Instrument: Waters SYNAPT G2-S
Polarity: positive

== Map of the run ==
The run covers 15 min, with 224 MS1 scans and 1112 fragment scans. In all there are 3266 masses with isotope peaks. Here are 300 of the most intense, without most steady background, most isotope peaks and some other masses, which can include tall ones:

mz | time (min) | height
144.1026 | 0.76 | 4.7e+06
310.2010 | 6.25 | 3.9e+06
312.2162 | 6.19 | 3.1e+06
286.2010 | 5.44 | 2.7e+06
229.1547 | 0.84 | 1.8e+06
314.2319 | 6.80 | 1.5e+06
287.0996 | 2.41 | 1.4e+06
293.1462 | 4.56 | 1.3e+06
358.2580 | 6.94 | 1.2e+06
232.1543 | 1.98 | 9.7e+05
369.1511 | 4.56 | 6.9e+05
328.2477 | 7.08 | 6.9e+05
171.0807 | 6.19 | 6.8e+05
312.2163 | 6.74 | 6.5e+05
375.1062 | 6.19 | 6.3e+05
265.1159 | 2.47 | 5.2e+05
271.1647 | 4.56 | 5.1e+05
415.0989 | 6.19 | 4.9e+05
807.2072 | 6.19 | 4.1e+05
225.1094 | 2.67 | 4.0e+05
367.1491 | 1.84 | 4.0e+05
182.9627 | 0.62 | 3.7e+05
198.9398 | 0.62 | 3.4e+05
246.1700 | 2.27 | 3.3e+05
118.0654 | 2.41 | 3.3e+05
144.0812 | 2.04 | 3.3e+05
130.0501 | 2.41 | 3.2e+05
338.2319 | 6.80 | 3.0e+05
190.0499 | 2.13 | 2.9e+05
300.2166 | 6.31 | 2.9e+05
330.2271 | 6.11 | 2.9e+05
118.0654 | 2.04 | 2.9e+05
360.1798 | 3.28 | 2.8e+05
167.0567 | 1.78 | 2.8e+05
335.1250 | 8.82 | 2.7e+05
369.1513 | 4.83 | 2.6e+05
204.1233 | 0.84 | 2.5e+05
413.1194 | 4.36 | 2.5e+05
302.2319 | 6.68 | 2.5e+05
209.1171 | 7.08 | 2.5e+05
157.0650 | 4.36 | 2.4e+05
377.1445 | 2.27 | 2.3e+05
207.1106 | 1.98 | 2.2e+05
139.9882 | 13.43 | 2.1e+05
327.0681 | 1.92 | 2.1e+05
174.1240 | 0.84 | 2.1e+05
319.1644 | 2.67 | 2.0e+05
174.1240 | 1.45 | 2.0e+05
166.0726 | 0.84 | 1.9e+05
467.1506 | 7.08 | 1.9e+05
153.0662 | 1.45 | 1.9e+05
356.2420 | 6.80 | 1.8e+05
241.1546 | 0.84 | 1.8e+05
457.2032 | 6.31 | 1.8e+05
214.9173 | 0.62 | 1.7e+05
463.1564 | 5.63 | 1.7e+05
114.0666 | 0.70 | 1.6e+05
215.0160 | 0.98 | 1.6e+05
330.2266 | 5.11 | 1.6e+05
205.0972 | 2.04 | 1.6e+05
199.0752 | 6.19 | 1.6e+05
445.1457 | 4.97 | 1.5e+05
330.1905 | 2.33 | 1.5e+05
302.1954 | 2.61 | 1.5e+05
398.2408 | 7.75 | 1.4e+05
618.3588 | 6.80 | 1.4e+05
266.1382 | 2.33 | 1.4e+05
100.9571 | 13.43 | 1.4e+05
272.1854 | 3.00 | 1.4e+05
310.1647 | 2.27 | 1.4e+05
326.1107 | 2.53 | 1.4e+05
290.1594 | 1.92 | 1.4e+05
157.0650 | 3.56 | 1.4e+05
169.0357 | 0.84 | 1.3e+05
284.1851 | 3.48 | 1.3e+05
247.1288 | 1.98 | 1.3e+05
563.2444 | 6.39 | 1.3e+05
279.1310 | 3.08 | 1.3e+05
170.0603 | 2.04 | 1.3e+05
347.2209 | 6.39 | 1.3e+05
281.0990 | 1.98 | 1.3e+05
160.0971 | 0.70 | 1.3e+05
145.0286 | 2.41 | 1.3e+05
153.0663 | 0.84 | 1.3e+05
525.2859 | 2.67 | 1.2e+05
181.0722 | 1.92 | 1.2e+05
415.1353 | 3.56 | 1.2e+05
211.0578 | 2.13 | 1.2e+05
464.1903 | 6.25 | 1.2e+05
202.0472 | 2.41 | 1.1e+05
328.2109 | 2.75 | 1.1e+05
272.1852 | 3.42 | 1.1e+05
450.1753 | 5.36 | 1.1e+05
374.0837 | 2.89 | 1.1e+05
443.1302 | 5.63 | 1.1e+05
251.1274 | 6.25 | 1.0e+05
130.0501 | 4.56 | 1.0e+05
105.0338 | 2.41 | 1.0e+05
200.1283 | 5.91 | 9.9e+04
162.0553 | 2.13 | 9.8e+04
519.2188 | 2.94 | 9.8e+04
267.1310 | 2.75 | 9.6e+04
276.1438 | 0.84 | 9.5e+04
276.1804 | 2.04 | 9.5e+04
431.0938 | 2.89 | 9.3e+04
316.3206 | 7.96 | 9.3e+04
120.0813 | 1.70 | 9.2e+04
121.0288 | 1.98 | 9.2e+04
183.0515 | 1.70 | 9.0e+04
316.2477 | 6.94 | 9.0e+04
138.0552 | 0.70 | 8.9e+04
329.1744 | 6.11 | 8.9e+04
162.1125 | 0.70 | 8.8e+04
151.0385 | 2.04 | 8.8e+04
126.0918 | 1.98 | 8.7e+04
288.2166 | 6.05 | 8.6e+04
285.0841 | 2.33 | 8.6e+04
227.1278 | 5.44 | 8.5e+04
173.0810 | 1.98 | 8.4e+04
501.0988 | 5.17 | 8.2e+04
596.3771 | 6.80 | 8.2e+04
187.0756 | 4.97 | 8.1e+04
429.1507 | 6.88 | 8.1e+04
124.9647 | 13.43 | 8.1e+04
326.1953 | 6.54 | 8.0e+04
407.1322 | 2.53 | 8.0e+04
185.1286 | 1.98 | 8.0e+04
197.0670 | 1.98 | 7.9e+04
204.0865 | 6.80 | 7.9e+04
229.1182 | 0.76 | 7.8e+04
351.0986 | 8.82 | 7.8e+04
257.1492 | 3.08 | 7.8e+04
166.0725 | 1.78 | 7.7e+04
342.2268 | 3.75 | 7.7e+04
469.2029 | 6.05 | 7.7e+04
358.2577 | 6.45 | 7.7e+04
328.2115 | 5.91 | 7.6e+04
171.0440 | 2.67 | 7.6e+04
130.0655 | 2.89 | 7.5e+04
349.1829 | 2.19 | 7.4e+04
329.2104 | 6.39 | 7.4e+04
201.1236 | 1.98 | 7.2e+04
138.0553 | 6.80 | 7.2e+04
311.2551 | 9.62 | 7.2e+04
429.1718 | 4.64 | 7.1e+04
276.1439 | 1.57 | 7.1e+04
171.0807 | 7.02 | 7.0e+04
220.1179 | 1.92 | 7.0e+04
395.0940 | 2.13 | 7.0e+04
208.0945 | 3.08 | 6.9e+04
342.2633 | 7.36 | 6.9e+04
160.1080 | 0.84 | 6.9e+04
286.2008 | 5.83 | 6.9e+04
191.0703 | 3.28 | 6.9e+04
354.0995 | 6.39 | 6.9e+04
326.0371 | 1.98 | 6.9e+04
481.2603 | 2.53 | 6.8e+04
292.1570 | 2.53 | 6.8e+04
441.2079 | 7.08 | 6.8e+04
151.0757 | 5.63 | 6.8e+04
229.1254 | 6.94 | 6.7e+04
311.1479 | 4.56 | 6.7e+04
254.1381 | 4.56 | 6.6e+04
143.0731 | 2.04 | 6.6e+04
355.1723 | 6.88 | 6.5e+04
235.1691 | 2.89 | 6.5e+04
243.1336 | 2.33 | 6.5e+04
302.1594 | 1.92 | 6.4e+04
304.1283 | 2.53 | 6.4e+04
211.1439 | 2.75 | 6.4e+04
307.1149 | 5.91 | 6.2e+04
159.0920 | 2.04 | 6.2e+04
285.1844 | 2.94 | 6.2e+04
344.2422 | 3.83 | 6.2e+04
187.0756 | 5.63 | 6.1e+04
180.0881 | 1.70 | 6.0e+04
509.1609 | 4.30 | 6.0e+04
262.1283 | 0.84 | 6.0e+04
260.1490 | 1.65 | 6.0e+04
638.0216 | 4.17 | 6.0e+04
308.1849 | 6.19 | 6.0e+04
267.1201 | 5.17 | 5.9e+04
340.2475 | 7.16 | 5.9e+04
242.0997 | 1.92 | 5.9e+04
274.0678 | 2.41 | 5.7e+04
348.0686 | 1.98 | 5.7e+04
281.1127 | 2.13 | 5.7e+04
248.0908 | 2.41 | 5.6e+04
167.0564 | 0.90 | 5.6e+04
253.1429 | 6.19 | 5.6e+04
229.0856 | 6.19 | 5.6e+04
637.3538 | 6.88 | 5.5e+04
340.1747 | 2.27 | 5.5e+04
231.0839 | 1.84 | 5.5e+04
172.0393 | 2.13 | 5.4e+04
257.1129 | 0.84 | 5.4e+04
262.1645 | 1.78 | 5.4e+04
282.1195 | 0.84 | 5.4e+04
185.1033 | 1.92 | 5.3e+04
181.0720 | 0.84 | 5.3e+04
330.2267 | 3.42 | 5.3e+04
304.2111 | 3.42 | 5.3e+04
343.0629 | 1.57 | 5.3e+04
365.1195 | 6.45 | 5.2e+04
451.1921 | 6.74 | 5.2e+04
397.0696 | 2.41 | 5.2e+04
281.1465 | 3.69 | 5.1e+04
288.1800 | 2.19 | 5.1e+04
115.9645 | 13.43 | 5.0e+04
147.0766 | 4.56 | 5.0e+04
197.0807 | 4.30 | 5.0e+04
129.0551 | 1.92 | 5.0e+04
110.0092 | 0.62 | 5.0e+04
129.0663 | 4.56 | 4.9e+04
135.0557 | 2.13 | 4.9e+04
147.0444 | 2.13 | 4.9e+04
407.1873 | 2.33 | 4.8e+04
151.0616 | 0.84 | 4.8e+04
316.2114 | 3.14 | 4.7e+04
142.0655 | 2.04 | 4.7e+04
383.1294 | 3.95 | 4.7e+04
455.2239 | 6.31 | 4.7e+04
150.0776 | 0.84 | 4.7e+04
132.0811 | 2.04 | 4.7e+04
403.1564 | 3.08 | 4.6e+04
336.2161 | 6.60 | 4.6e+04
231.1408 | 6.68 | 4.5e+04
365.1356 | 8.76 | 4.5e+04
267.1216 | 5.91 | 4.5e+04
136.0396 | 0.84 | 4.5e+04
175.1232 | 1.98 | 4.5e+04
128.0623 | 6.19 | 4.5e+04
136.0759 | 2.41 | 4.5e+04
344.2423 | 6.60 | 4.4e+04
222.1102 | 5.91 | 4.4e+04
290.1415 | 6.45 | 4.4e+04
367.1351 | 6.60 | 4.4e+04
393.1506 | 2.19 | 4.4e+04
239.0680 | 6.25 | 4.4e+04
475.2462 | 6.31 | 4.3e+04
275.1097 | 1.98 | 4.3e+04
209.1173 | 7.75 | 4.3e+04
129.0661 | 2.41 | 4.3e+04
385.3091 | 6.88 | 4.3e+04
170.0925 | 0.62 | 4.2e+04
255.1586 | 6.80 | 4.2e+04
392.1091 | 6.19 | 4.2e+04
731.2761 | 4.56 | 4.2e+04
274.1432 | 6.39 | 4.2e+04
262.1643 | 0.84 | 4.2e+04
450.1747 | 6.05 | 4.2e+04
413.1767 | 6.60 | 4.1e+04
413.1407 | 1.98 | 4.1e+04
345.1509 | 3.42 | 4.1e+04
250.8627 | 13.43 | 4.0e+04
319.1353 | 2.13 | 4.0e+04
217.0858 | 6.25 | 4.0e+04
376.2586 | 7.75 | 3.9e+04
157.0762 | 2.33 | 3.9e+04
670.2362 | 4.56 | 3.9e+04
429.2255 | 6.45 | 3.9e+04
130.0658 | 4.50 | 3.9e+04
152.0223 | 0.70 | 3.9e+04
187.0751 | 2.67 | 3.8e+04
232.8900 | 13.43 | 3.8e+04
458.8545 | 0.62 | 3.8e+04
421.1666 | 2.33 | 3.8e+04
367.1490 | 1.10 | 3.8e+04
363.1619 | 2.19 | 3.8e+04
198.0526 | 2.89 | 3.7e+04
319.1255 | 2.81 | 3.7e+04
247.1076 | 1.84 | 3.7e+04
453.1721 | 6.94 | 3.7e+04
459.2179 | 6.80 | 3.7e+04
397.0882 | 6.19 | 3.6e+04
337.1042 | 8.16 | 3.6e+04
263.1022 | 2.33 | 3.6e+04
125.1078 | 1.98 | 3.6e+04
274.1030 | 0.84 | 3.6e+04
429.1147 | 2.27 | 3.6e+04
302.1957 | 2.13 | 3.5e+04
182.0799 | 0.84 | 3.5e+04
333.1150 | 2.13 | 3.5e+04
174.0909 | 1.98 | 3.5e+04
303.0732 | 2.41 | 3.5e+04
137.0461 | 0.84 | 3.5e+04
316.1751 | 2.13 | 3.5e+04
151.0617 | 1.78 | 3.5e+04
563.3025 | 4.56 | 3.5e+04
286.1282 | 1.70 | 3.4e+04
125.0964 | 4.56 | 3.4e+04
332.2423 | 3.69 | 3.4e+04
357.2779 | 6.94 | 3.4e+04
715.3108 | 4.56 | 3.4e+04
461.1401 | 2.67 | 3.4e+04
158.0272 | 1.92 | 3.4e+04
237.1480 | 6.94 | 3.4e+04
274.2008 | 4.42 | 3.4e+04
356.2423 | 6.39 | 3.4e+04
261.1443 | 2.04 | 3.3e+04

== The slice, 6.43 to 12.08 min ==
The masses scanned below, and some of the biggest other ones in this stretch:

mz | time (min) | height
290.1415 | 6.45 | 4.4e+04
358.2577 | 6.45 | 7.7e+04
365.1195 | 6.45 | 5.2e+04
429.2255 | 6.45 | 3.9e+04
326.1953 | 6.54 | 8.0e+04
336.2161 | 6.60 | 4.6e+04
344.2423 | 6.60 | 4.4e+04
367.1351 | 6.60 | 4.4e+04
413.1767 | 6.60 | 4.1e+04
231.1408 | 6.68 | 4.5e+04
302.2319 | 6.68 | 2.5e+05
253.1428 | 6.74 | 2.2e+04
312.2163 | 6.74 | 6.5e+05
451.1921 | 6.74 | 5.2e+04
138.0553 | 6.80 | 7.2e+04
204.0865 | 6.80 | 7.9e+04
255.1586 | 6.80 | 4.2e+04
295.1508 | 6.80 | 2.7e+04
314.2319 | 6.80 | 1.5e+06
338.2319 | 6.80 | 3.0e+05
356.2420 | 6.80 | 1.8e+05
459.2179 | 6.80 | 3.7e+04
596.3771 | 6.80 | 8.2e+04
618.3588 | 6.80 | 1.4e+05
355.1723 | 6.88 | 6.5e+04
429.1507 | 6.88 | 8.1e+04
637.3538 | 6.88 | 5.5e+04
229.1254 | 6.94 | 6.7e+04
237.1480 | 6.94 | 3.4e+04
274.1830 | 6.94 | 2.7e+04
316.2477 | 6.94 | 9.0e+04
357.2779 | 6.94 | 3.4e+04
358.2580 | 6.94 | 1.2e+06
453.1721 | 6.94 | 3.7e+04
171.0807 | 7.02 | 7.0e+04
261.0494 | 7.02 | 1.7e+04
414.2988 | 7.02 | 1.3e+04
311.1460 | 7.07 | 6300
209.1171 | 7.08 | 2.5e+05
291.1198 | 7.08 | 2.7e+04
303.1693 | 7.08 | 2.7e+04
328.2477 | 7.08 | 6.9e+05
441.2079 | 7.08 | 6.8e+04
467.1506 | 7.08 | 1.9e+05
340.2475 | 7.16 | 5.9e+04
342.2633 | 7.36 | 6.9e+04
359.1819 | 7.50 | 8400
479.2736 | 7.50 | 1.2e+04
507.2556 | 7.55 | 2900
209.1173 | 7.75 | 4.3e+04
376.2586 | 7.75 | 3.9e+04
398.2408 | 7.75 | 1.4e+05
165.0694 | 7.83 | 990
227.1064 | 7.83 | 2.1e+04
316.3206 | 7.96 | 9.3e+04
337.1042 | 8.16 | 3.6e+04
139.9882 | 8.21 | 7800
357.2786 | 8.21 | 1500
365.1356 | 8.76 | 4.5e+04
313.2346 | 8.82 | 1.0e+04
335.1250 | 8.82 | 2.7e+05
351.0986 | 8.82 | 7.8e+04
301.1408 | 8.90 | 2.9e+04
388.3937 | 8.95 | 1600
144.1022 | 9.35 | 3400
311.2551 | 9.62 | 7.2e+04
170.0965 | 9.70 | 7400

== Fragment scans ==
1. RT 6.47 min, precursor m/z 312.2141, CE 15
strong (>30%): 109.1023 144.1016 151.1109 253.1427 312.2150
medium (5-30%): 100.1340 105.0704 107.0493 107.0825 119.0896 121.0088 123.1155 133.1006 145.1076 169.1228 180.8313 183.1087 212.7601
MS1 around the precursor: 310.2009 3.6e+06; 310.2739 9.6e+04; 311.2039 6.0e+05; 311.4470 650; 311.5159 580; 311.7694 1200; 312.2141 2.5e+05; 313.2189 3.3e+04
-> Best ion formula, uncertain: C17H30NO4+. This scan alone may not settle the call.
Fragment ions: m/z 105.0704 C8H9+ | m/z 107.0493 C7H7O+ | m/z 109.1023 C8H13+ | m/z 123.1155 C9H15+ (C8H15NO4 lost) | m/z 133.1006 C10H13+ (C7H17NO4 lost) | m/z 144.1016 C7H14NO2+ (C10H16O2 lost) | m/z 151.1109 C10H15O+ (C7H15NO3 lost) | m/z 169.1228 C10H17O2+ (C7H13NO2 lost) | m/z 253.1427 C14H21O4+ (C3H9N lost) | m/z 312.2150 C17H30NO4+ (precursor)

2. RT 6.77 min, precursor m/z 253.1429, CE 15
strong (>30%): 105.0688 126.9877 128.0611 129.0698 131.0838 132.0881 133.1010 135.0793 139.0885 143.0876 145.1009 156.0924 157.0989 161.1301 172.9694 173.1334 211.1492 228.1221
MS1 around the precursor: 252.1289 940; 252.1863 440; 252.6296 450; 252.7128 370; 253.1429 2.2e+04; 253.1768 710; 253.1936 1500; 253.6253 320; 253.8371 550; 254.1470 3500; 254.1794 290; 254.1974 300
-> This mass peaks at the same time as that of scan 1, whose fragments include this mass, so it may be a piece formed before the scan. Going by this scan only: Best ion formula, uncertain: C14H21O4+. Some main peaks are unassigned, so the spectrum may be mixed.

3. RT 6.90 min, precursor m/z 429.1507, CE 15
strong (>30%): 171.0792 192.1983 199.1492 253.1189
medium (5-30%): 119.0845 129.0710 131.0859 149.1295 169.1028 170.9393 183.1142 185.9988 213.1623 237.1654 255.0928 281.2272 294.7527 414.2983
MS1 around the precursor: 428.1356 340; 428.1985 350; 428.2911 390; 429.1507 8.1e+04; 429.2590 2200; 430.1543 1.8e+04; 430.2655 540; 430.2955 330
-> Precursor loses C6H8O6 to 253.1189. Small ions: 131.0859 C10H11+, 129.0710 C10H9+. No confident formula. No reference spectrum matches.

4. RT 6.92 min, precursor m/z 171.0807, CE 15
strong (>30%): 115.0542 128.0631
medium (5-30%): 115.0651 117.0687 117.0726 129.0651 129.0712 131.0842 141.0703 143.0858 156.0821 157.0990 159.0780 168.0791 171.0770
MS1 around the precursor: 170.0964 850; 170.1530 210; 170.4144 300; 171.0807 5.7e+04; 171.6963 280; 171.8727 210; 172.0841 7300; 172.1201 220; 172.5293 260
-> Composition C12H11O+; not identified further.
Fragment ions: m/z 115.0542 C9H7+ (C3H4O lost) | m/z 117.0687 C9H9+ (C3H2O lost) | m/z 129.0712 C10H9+ (C2H2O lost) | m/z 141.0703 C11H9+ (CH2O lost) | m/z 143.0858 C11H11+ (CO lost)

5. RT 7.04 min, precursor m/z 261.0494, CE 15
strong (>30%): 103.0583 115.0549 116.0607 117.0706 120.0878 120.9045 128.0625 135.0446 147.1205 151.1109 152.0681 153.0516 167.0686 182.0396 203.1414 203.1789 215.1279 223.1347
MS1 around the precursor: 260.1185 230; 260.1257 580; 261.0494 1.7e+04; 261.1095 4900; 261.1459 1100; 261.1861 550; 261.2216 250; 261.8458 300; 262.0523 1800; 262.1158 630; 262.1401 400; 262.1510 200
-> No confident formula. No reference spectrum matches.

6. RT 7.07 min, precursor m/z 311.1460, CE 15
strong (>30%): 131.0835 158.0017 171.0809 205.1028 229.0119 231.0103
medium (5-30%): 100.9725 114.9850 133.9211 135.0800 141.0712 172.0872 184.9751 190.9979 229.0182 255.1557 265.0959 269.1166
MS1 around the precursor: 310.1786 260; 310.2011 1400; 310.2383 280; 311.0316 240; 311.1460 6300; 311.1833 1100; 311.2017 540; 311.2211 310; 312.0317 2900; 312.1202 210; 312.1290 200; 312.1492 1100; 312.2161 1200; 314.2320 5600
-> Precursor loses C6H12O6 to 131.0835. Small ions: 141.0712 C11H9+. No confident formula. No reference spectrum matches.

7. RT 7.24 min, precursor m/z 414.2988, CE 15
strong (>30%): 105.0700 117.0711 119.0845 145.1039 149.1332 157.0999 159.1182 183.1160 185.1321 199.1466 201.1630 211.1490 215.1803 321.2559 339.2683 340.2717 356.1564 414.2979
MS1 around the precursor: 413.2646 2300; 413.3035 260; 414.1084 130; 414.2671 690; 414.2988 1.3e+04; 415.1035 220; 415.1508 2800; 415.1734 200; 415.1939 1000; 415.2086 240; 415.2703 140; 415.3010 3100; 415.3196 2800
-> glycodeoxycholic acid, CC(CCC(=O)NCC(=O)O)C1CCC2C3CCC4CC(O)CCC4(C)C3CC(O)C12C or a close isomer (C26H43NO5, [M+H-2H2O]+). Class: Steroids and steroid derivatives.
Fragment ions: m/z 105.0700 C8H9+ | m/z 117.0711 C9H9+ | m/z 119.0845 C9H11+ | m/z 149.1332 C11H17+ | m/z 157.0999 C12H13+ | m/z 159.1182 C12H15+ | m/z 183.1160 C14H15+ | m/z 185.1321 C14H17+ | m/z 199.1466 C15H19+ | m/z 201.1630 C15H21+ | m/z 211.1490 C16H19+ | m/z 215.1803 C16H23+ (C10H17NO3 lost) | m/z 321.2559 C24H33+ (C2H7NO3 lost) | m/z 339.2683 C24H35O+ (C2H5NO2 lost) | m/z 414.2979 C26H40NO3+ (precursor)
Ranked candidates for C26H43NO5 [M+H-2H2O]+: glycodeoxycholic acid, CC(CCC(=O)NCC(=O)O)C1CCC2C3CCC4CC(O)CCC4(C)C3CC(O)C12C 0.45 | Glycoursodeoxycholic acid, CC(CCC(=O)NCC(=O)O)C1CCC2C3C(O)CC4CC(O)CCC4(C)C3CCC12C 0.09 | CC(CCC(=O)NCC(=O)O)C1CCC2C3C(O)CC4CCCCC4(C)C3CC(O)C12C (in silico) 0.03 | something else 0.43

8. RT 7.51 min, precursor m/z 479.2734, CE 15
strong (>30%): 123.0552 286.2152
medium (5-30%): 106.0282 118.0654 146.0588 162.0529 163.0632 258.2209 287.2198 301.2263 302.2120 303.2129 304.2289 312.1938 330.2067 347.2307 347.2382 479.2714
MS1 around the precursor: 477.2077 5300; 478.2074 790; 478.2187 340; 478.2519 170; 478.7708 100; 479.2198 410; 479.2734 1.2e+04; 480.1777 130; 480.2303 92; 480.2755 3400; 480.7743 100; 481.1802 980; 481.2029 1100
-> Best ion formula, uncertain: C25H39N2O7+.
Fragment ions: m/z 106.0282 C6H4NO+ | m/z 118.0654 C8H8N+ | m/z 123.0552 C6H7N2O+ | m/z 146.0588 C9H8NO+ | m/z 258.2209 C18H28N+ | m/z 286.2152 C19H28NO+ (C6H11NO6 lost) | m/z 301.2263 C19H29N2O+ (C6H10O6 lost) | m/z 302.2120 C19H28NO2+ (C6H11NO5 lost) | m/z 303.2129 C23H27+ | m/z 304.2289 C19H30NO2+ (C6H9NO5 lost) | m/z 330.2067 C20H28NO3+ (C5H11NO4 lost) | m/z 479.2714 C25H39N2O7+ (precursor)

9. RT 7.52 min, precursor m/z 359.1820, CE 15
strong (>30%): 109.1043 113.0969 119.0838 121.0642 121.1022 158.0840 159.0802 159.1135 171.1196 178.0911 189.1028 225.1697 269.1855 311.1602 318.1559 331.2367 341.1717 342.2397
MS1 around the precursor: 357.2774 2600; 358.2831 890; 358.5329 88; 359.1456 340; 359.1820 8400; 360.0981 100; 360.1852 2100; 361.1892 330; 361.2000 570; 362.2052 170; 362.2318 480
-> Precursor loses H2O to 341.1717. Small ions: 121.1022 C9H13+. No confident formula. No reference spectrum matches.

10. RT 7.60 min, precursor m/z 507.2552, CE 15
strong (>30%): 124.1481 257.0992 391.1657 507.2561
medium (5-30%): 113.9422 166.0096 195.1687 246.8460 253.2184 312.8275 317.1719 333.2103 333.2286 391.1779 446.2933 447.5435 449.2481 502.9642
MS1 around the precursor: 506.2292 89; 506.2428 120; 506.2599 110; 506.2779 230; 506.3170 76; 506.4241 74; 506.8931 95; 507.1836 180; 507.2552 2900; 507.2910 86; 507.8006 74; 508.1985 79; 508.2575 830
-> No confident formula. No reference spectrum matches.

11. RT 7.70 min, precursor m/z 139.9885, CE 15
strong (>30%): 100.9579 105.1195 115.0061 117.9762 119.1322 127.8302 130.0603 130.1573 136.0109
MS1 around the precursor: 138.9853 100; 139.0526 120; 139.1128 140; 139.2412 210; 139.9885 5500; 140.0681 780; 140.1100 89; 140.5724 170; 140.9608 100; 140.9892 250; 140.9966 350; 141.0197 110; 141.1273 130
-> Likely inorganic or metal-containing ion. This scan alone may not settle the call.

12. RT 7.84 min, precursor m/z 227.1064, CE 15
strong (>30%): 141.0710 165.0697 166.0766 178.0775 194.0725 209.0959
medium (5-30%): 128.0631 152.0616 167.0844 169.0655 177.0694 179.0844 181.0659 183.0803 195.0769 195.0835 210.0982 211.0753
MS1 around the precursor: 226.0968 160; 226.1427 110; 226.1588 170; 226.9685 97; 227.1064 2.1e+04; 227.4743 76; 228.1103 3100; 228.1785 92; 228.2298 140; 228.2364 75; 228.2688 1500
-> Tentatively Pinosylvin methyl ether, COc1cc(O)cc(C=Cc2ccccc2)c1 (C15H14O2, [M+H]+). Class: Stilbenes.
Fragment ions: m/z 141.0710 C11H9+ (C4H6O2 lost) | m/z 165.0697 C13H9+ (C2H6O2 lost) | m/z 167.0844 C13H11+ (C2H4O2 lost) | m/z 169.0655 C12H9O+ (C3H6O lost) | m/z 177.0694 C14H9+ | m/z 179.0844 C14H11+ (CH4O2 lost) | m/z 181.0659 C13H9O+ (C2H6O lost) | m/z 183.0803 C13H11O+ (C2H4O lost) | m/z 209.0959 C15H13O+ (H2O lost) | m/z 211.0753 C14H11O2+ (CH4 lost)
Ranked candidates for C15H14O2 [M+H]+: Pinosylvin methyl ether, COc1cc(O)cc(C=Cc2ccccc2)c1 0.58 | 5-methoxy-2-[(E)-2-phenylethenyl]phenol, COc1ccc(C=Cc2ccccc2)c(O)c1 0.06 | something else 0.36

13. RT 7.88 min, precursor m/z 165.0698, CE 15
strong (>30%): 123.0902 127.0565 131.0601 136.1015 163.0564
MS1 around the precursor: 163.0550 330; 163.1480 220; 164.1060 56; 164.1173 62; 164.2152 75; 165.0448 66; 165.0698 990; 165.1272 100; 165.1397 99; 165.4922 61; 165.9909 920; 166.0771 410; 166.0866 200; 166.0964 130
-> Appears at about the same time as scan 12, which has this ion among its fragments, so it may be a piece formed before the scan. Without that clue: Composition C13H9+; not identified further. May be an in-source fragment. Some main peaks are unassigned, so the spectrum may be mixed. The spectrum may be mixed.

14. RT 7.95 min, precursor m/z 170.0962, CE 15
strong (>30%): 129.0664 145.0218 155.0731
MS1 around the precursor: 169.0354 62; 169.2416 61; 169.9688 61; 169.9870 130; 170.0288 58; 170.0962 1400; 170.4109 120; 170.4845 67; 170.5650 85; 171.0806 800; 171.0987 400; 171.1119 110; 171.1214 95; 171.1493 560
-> Best ion formula, uncertain: C12H12N+. Some main peaks are unassigned, so the spectrum may be mixed. The spectrum may be mixed.

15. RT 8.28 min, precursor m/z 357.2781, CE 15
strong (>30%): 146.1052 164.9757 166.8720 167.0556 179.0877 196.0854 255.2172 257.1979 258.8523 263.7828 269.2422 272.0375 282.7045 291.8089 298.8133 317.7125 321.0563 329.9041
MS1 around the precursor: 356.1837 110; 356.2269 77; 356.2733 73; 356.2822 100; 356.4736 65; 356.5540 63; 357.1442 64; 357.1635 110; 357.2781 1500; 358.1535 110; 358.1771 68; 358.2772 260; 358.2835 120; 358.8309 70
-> Composition C24H37O2+; not identified further. This scan alone may not settle the call. Some main peaks are unassigned, so the spectrum may be mixed.

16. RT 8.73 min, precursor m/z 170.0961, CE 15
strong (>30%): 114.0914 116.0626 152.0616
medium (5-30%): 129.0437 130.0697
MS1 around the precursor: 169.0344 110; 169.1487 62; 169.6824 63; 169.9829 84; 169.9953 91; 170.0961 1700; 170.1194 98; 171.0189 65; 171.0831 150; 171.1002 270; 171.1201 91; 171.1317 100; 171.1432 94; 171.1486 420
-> Best ion formula, uncertain: C12H12N+.

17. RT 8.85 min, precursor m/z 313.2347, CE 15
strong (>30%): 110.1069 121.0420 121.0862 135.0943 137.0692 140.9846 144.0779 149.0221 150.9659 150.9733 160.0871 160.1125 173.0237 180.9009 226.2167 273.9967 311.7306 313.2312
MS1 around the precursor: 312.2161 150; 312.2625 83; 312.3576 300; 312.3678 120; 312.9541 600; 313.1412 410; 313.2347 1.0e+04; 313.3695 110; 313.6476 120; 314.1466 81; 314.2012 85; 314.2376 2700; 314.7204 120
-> Small ions: 160.1125 C11H14N+, 121.0862 C5H13O3+. No confident formula. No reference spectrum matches.

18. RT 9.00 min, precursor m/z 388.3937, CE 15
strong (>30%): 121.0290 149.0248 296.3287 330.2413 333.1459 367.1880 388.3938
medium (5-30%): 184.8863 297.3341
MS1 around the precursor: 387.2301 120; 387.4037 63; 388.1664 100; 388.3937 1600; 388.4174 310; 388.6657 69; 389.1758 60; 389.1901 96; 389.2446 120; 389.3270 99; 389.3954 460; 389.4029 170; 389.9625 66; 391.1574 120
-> Best ion formula, uncertain: C27H50N+.

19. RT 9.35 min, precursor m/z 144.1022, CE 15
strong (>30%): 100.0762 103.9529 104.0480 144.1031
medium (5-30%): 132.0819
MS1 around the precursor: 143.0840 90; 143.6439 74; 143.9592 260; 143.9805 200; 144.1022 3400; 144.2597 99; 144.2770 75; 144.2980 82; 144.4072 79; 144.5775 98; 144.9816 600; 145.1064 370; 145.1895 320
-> Best ion formula, uncertain: C7H14NO2+. The spectrum may be mixed.

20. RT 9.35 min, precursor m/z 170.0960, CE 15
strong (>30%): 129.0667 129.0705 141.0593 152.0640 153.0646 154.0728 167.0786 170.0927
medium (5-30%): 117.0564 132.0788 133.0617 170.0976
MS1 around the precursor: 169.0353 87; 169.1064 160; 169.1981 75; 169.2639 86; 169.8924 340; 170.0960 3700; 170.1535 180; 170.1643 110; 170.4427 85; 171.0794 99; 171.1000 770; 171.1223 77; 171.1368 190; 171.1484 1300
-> Best ion formula, uncertain: C12H12N+. This scan alone may not settle the call. Some main peaks are unassigned, so the spectrum may be mixed.

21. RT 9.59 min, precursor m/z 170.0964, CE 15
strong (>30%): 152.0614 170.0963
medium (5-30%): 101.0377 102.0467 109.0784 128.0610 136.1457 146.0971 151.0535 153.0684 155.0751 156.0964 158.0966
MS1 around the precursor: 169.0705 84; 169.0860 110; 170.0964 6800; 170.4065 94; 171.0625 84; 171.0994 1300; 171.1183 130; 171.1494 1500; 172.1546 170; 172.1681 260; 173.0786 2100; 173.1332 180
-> Composition C12H12N+; not identified further.
Fragment ions: m/z 101.0377 C8H5+ (C4H7N lost) | m/z 170.0963 C12H12N+ (precursor)

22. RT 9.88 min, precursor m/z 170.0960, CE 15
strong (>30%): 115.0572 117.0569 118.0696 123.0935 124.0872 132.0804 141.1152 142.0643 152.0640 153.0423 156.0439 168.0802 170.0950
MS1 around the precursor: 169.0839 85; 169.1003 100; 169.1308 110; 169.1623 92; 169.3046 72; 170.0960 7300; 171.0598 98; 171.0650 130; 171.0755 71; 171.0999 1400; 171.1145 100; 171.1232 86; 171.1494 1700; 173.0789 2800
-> Composition C12H12N+; not identified further. This scan alone may not settle the call. Some main peaks are unassigned, so the spectrum may be mixed.

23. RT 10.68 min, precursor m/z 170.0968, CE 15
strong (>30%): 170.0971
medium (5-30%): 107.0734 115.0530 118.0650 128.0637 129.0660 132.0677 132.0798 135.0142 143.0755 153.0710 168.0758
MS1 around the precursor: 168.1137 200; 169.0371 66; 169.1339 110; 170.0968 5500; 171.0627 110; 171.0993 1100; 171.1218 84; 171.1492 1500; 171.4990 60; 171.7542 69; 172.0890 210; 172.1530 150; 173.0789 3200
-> Composition C12H12N+; not identified further.
Fragment ions: m/z 115.0530 C9H7+ (C3H5N lost) | m/z 118.0650 C8H8N+ (C4H4 lost) | m/z 132.0798 C9H10N+ (C3H2 lost) | m/z 153.0710 C12H9+ (NH3 lost) | m/z 170.0971 C12H12N+ (precursor)

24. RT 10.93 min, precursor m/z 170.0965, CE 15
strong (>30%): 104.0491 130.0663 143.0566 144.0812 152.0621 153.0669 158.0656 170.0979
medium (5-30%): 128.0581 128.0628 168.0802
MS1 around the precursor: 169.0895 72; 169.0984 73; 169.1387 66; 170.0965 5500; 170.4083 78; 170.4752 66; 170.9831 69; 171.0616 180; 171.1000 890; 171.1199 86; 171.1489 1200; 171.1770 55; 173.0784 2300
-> Best ion formula, uncertain: C12H12N+.

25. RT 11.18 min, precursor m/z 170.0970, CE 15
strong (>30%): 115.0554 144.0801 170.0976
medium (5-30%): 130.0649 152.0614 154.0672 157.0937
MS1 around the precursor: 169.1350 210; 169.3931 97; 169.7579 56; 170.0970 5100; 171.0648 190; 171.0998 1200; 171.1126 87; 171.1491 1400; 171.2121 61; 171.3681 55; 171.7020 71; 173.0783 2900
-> Composition C12H12N+; not identified further.
Fragment ions: m/z 115.0554 C9H7+ (C3H5N lost) | m/z 130.0649 C9H8N+ (C3H4 lost) | m/z 144.0801 C10H10N+ (C2H2 lost) | m/z 170.0976 C12H12N+ (precursor)

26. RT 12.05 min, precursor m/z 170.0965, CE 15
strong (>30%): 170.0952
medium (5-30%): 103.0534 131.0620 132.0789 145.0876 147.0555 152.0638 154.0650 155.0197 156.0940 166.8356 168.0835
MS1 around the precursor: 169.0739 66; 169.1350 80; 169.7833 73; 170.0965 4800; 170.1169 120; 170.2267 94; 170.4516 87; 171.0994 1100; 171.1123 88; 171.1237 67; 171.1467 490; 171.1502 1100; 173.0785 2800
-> Best ion formula, uncertain: C12H12N+. This scan alone may not settle the call.

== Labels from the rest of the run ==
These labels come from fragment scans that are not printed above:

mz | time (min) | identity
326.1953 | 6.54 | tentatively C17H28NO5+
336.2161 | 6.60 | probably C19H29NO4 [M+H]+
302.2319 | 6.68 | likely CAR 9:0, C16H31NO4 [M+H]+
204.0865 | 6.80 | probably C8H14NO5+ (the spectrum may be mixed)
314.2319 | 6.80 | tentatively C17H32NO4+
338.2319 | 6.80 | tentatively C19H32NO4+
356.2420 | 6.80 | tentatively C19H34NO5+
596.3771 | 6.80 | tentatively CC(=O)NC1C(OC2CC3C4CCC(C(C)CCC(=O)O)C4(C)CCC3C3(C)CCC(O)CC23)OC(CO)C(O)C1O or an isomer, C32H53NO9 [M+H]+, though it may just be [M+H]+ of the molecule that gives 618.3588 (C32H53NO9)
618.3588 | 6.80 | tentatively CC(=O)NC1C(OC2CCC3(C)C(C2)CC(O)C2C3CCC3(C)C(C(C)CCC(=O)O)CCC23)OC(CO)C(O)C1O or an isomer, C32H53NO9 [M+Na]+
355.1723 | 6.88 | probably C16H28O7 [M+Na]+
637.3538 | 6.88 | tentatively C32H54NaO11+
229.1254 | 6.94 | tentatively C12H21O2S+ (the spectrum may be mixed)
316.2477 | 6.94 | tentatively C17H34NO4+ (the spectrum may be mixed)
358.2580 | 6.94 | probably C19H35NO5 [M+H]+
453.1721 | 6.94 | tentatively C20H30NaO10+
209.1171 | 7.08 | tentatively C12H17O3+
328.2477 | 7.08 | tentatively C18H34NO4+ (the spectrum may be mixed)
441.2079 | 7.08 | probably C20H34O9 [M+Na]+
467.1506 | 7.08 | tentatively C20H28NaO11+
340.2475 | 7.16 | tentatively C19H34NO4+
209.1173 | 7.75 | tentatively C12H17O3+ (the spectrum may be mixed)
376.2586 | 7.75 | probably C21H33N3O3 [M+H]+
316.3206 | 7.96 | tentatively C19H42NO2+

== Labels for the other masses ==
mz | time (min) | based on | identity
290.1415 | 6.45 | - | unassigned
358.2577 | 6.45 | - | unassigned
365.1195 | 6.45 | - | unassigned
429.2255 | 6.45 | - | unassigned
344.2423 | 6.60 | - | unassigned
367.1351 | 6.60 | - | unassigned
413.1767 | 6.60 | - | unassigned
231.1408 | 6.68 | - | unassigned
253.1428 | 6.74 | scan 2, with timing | C14H21O4+, probably an in-source fragment of the molecule that gives 312.2163 (tentatively C17H30NO4+)
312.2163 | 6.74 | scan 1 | tentatively C17H30NO4+
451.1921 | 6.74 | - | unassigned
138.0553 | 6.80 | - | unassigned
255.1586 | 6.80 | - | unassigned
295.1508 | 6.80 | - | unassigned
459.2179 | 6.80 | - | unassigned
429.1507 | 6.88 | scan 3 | unassigned
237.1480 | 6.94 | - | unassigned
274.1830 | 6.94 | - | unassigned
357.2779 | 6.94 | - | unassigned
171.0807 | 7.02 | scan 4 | C12H11O+
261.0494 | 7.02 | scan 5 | unassigned
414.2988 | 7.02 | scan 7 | glycodeoxycholic acid or an isomer, C26H43NO5 [M+H-2H2O]+
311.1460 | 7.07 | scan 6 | unassigned
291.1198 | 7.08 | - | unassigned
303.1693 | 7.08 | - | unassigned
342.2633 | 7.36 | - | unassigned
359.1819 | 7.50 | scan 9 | unassigned
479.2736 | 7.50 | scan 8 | tentatively C25H39N2O7+
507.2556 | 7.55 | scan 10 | unassigned
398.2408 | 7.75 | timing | probably [M+Na]+ of the molecule that gives 376.2586 (C21H33N3O3)
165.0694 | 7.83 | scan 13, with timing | C13H9+, probably an in-source fragment of the molecule that gives 227.1064 (tentatively Pinosylvin methyl ether)
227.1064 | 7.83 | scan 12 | tentatively Pinosylvin methyl ether, C15H14O2 [M+H]+
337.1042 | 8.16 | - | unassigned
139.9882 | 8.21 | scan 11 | probably an inorganic or metal-containing ion
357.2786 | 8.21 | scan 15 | probably C24H37O2+ (the spectrum may be mixed)
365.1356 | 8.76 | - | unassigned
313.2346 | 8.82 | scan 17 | unassigned
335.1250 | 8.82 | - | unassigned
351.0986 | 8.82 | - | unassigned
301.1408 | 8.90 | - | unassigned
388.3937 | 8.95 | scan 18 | tentatively C27H50N+
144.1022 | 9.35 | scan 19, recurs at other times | tentatively C7H14NO2+ (the spectrum may be mixed) (perhaps background, or a peak's tail)
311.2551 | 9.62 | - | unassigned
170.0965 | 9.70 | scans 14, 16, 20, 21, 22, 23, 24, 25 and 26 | tentatively C12H12N+ (the spectrum may be mixed)

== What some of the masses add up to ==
- At 7.75 min, 2 masses probably come from one molecule, C21H33N3O3: 376.2586 [M+H]+ and 398.2408 [M+Na]+.
- At 7.83 min, 2 masses probably come from one molecule, tentatively Pinosylvin methyl ether (C15H14O2): 227.1064 [M+H]+ and 165.0694 fragment.